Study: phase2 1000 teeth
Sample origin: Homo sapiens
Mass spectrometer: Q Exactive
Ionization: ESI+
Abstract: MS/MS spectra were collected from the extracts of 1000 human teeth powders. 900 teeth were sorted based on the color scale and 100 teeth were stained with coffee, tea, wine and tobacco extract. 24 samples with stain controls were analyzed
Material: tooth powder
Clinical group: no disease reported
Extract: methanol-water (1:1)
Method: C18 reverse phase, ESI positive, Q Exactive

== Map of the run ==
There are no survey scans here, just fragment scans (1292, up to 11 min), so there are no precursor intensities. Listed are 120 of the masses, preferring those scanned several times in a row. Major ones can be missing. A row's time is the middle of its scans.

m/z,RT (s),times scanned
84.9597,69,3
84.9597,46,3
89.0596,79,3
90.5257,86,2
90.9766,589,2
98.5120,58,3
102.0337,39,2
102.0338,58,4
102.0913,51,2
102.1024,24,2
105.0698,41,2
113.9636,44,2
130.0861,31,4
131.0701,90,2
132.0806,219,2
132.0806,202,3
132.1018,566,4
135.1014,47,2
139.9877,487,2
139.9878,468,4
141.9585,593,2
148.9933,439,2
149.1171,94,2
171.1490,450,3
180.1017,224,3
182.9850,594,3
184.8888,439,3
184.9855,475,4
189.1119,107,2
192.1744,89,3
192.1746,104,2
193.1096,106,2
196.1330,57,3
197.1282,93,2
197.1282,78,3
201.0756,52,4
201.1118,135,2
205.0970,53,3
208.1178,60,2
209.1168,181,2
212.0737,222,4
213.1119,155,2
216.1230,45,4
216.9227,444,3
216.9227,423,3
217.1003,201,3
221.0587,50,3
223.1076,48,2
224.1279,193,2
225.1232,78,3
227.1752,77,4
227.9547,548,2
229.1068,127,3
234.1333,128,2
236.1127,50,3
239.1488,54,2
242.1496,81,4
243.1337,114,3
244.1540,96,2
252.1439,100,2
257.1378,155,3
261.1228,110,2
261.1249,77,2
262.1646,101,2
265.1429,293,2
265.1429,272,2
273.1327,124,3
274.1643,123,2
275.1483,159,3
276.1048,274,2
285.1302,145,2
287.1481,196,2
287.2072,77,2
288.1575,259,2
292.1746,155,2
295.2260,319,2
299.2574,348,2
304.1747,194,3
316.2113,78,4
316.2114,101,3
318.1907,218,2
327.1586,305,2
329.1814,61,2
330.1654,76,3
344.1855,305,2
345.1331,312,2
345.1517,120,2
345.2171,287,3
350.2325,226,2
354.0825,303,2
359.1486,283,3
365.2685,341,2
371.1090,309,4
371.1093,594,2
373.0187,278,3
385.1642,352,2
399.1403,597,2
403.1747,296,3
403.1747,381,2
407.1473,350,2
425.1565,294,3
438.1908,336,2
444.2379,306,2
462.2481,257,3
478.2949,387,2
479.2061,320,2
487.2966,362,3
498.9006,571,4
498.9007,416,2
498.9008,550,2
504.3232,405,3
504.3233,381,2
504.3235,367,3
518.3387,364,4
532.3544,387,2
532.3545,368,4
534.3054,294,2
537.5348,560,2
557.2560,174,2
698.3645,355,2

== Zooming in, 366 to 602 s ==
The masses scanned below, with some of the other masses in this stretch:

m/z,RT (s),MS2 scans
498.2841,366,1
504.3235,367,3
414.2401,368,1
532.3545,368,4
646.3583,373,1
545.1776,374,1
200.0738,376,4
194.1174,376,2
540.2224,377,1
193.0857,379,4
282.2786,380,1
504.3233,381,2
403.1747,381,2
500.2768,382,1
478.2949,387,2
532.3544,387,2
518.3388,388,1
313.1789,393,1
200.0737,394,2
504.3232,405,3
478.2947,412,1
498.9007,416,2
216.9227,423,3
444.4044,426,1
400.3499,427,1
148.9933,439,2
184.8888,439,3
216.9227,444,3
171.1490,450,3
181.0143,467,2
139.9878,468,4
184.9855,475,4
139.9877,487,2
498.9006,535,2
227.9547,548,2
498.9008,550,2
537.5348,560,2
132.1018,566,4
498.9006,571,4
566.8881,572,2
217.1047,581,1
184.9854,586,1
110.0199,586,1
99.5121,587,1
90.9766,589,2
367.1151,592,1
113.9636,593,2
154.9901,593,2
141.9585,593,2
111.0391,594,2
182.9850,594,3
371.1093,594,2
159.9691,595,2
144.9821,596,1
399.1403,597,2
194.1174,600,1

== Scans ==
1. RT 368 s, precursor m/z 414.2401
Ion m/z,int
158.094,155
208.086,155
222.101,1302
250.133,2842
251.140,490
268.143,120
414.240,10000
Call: Tentative formulas, best first: C21H37NO5P+ 0.13.

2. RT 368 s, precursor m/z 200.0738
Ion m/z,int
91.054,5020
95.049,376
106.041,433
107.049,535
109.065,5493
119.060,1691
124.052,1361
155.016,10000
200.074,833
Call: Composition C9H14NO2S+; not identified further. Confidence 1.00. Class: Benzene and substituted derivatives.
Annotated peaks: 91.054 C7H7+; 107.049 C7H7O+; 109.065 C7H9O+; 124.052 C7H8O2+•; 155.016 C7H7O2S+; 200.074 precursor

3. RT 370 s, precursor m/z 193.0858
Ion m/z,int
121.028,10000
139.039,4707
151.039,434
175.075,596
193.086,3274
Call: Composition C11H13O3+; not identified further. Confidence 1.00.
Annotated peaks: 121.028 C7H5O2+; 139.039 C7H7O3+; 151.039 C8H7O3+; 175.075 C11H11O2+; 193.086 precursor

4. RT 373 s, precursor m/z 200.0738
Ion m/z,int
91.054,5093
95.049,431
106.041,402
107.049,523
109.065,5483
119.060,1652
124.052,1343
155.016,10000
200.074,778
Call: Composition C9H14NO2S+; not identified further. Confidence 1.00. Class: Benzene and substituted derivatives.
Annotated peaks: 91.054 C7H7+; 95.049 C6H7O+; 107.049 C7H7O+; 109.065 C7H9O+; 124.052 C7H8O2+•; 155.016 C7H7O2S+; 200.074 precursor

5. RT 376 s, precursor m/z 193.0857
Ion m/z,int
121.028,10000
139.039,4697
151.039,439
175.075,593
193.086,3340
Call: Composition C11H13O3+; not identified further. Confidence 1.00.
Annotated peaks: 121.028 C7H5O2+; 139.039 C7H7O3+; 151.039 C8H7O3+; 175.075 C11H11O2+; 193.086 precursor

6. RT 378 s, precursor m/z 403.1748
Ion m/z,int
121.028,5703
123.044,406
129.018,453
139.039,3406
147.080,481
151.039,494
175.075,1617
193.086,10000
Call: Likely formula C22H26O7 ([M+H]+, ion C22H27O7+). Confidence 0.89. Class: Benzene and substituted derivatives.
Annotated peaks: 121.028 C7H5O2+; 123.044 C7H7O2+; 129.018 C5H5O4+; 139.039 C7H7O3+; 147.080 C10H11O+; 151.039 C8H7O3+; 175.075 C11H11O2+; 193.086 C11H13O3+

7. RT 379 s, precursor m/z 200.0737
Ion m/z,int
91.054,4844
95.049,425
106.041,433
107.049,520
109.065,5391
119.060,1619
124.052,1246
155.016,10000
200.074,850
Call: Composition C9H14NO2S+; not identified further. Confidence 1.00. Class: Benzene and substituted derivatives.
Annotated peaks: 91.054 C7H7+; 95.049 C6H7O+; 107.049 C7H7O+; 109.065 C7H9O+; 124.052 C7H8O2+•; 155.016 C7H7O2S+; 200.074 precursor

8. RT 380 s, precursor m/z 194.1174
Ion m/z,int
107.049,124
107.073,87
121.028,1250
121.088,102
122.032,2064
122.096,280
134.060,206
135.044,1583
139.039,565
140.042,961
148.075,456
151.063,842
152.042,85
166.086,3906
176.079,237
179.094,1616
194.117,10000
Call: Likely Ethyl 4-(dimethylamino)benzoate, CCOC(=O)c1ccc(N(C)C)cc1 or a close isomer (C11H15NO2, [M+H]+). Confidence 0.83. Class: Benzene and substituted derivatives.
Annotated peaks: 121.028 C7H5O2+; 122.096 C8H12N+; 134.060 C8H8NO+; 135.044 C8H7O2+; 148.075 C9H10NO+; 151.063 C8H9NO2+•; 166.086 C9H12NO2+; 179.094 C10H13NO2+•; 194.117 precursor
Ranked candidates for C11H15NO2 [M+H]+: Ethyl 4-(dimethylamino)benzoate, CCOC(=O)c1ccc(N(C)C)cc1 (25%); something else (75%)

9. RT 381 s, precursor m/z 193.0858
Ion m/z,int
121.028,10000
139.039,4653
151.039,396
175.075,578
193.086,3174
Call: Composition C11H13O3+; not identified further. Confidence 1.00.
Annotated peaks: 121.028 C7H5O2+; 139.039 C7H7O3+; 175.075 C11H11O2+; 193.086 precursor

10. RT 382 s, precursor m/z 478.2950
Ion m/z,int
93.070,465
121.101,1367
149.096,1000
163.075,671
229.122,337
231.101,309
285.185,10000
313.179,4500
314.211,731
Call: Ion C30H40NO4+; neutral C30H39NO4, RDBE 12; structure open.
Annotated peaks: 93.070 C7H9+; 121.101 C9H13+; 149.096 C10H13O+; 163.075 C10H11O2+; 285.185 C19H25O2+; 313.179 C20H25O3+; 314.211 C20H28NO2+

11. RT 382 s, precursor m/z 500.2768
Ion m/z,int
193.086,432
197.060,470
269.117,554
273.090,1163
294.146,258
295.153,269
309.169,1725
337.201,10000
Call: Tentative formulas, best first: C25H43NO7P+ 0.66; C30H39NNaO4+ 0.08. If right, neutral C25H42NO7P, [M+H]+. Under C25H43NO7P+: fragment formulas: 273.090 C19H13O2+, 269.117 C17H17O3+, 197.060 C13H9O2+, 193.086 C11H13O3+.

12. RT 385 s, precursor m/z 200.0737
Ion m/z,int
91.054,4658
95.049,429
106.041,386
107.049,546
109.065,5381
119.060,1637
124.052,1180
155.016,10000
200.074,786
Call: Composition C9H14NO2S+; not identified further. Confidence 1.00. Class: Benzene and substituted derivatives.
Annotated peaks: 91.054 C7H7+; 95.049 C6H7O+; 107.049 C7H7O+; 109.065 C7H9O+; 124.052 C7H8O2+•; 155.016 C7H7O2S+; 200.074 precursor

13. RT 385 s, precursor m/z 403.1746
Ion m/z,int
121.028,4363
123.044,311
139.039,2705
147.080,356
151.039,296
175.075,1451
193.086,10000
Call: Likely formula C22H26O7 ([M+H]+, ion C22H27O7+). Confidence 0.89. Class: Benzene and substituted derivatives.
Annotated peaks: 121.028 C7H5O2+; 139.039 C7H7O3+; 175.075 C11H11O2+; 193.086 C11H13O3+

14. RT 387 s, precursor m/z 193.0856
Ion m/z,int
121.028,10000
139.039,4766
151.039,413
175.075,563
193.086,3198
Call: Composition C11H13O3+; not identified further. Confidence 1.00.
Annotated peaks: 121.028 C7H5O2+; 139.039 C7H7O3+; 151.039 C8H7O3+; 175.075 C11H11O2+; 193.086 precursor

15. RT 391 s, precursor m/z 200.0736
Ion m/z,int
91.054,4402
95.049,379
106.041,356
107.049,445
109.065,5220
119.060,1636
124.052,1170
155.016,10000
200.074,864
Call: Composition C9H14NO2S+; not identified further. Confidence 1.00. Class: Benzene and substituted derivatives.
Annotated peaks: 91.054 C7H7+; 107.049 C7H7O+; 109.065 C7H9O+; 124.052 C7H8O2+•; 155.016 C7H7O2S+; 200.074 precursor

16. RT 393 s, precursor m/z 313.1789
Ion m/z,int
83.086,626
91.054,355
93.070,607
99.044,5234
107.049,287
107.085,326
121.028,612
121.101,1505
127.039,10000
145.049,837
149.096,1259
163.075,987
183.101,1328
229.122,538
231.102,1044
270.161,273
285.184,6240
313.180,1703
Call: Ion formula probably C20H25O3+. Confidence 0.87.
Annotated peaks: 83.086 C6H11+; 93.070 C7H9+; 99.044 C5H7O2+; 121.028 C7H5O2+; 121.101 C9H13+; 127.039 C6H7O3+; 149.096 C10H13O+; 163.075 C10H11O2+; 183.101 C10H15O3+; 229.122 C15H17O2+; 231.102 C14H15O3+; 285.184 C19H25O2+; 313.180 precursor

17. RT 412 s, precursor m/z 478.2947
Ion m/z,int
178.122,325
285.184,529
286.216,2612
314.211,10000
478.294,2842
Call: Ion formula probably C30H40NO4+. Confidence 0.82.
Annotated peaks: 285.184 C19H25O2+; 286.216 C19H28NO+; 314.211 C20H28NO2+; 478.294 precursor

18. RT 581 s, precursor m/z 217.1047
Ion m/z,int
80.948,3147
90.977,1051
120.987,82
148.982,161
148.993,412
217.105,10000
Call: Reads as inorganic or metal-containing ion. This scan alone may not settle the call. Confidence 0.78.

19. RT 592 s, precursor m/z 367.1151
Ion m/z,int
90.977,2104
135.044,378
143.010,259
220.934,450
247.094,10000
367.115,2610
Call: Ion formula probably C19H20NaO6+. Confidence 0.73.
Annotated peaks: 247.094 C12H16NaO4+; 367.115 precursor
Ranked candidates for C19H20O6 [M+Na]+: 5-(2-hydroxybenzoyl)oxypentyl 2-hydroxybenzoate, O=C(OCCCCCOC(=O)c1ccccc1O)c1ccccc1O (26%); something else (74%)

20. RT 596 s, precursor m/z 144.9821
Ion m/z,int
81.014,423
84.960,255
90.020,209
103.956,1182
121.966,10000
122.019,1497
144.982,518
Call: Reads as inorganic or metal-containing ion. Confidence 0.80.

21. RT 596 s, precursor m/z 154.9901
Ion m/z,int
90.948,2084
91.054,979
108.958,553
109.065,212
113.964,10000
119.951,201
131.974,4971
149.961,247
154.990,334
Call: Reads as inorganic or metal-containing ion. Confidence 0.80.

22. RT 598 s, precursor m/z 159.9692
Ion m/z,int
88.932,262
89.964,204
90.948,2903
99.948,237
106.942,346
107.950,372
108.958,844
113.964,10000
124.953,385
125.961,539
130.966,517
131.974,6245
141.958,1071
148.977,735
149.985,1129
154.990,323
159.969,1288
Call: Reads as inorganic or metal-containing ion. Confidence 0.80.

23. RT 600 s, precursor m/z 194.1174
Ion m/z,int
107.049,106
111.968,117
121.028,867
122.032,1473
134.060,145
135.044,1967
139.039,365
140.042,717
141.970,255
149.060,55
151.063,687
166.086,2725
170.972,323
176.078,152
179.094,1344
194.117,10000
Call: Likely formula C11H15NO2 ([M+H]+, ion C11H16NO2+). Confidence 0.88.
Annotated peaks: 121.028 C7H5O2+; 134.060 C8H8NO+; 135.044 C8H7O2+; 151.063 C8H9NO2+•; 166.086 C9H12NO2+; 179.094 C10H13NO2+•; 194.117 precursor
Ranked candidates for C11H15NO2 [M+H]+: Ethyl 4-(dimethylamino)benzoate, CCOC(=O)c1ccc(N(C)C)cc1 (38%); 2-(C,N-dimethylcarbonimidoyl)-5-ethoxyphenol, CCOc1ccc(C(C)=NC)c(O)c1 (4%); something else (58%)

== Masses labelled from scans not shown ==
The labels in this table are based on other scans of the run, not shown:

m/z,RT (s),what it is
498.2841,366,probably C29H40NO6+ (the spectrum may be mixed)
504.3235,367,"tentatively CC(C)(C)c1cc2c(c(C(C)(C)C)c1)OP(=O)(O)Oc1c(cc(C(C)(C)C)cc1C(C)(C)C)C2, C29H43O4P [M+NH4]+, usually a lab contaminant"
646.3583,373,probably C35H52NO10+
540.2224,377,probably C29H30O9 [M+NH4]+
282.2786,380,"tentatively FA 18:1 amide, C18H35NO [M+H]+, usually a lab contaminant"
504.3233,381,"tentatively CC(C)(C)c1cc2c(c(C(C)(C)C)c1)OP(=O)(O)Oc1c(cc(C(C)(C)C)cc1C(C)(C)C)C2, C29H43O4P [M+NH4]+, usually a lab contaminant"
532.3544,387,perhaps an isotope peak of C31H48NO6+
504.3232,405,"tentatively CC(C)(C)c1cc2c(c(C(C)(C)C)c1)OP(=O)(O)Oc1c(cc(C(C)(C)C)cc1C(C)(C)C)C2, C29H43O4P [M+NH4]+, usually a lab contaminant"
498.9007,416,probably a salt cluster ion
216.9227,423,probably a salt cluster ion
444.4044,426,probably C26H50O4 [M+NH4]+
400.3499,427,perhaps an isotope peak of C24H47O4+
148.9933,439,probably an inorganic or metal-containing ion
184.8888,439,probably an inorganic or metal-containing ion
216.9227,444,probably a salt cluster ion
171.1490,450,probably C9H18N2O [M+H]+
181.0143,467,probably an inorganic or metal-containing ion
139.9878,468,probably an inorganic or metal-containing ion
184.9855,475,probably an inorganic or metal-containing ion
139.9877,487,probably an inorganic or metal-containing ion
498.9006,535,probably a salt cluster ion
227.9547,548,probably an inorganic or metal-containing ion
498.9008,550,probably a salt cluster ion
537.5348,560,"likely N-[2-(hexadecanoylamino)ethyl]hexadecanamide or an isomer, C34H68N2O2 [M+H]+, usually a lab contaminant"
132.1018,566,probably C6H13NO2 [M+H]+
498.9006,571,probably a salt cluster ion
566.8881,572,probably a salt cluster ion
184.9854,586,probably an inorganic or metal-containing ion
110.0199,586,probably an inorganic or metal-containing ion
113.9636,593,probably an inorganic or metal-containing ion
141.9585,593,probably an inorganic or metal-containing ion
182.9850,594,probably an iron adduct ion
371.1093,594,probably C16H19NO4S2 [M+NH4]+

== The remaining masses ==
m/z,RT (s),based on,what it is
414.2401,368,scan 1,unassigned
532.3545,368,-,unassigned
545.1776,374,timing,probably [M+Na]+ of the molecule that gives 540.2224 (C29H30O9)
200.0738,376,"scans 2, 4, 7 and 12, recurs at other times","C9H14NO2S+ (perhaps background, or a peak's tail)"
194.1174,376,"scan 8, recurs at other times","likely Ethyl 4-(dimethylamino)benzoate or an isomer, C11H15NO2 [M+H]+ (perhaps background, or a peak's tail)"
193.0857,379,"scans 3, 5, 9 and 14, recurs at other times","C11H13O3+ (perhaps background, or a peak's tail)"
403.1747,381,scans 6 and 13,probably C22H26O7 [M+H]+
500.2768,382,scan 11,unassigned
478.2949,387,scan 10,C30H40NO4+
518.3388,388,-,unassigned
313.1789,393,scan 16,tentatively C20H25O3+
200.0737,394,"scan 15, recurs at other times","C9H14NO2S+ (perhaps background, or a peak's tail)"
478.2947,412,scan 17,tentatively C30H40NO4+
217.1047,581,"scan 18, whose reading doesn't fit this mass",unassigned
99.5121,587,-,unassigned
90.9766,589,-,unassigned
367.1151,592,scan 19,tentatively C19H20NaO6+
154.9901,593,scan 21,probably an inorganic or metal-containing ion
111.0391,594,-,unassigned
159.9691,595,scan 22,probably an inorganic or metal-containing ion
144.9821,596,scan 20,probably an inorganic or metal-containing ion
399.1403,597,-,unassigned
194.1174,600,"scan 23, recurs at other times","probably C11H15NO2 [M+H]+ (perhaps background, or a peak's tail)"

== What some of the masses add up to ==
- At 377 s, 2 masses probably come from one molecule, C29H30O9: 540.2224 [M+NH4]+ and 545.1776 [M+Na]+.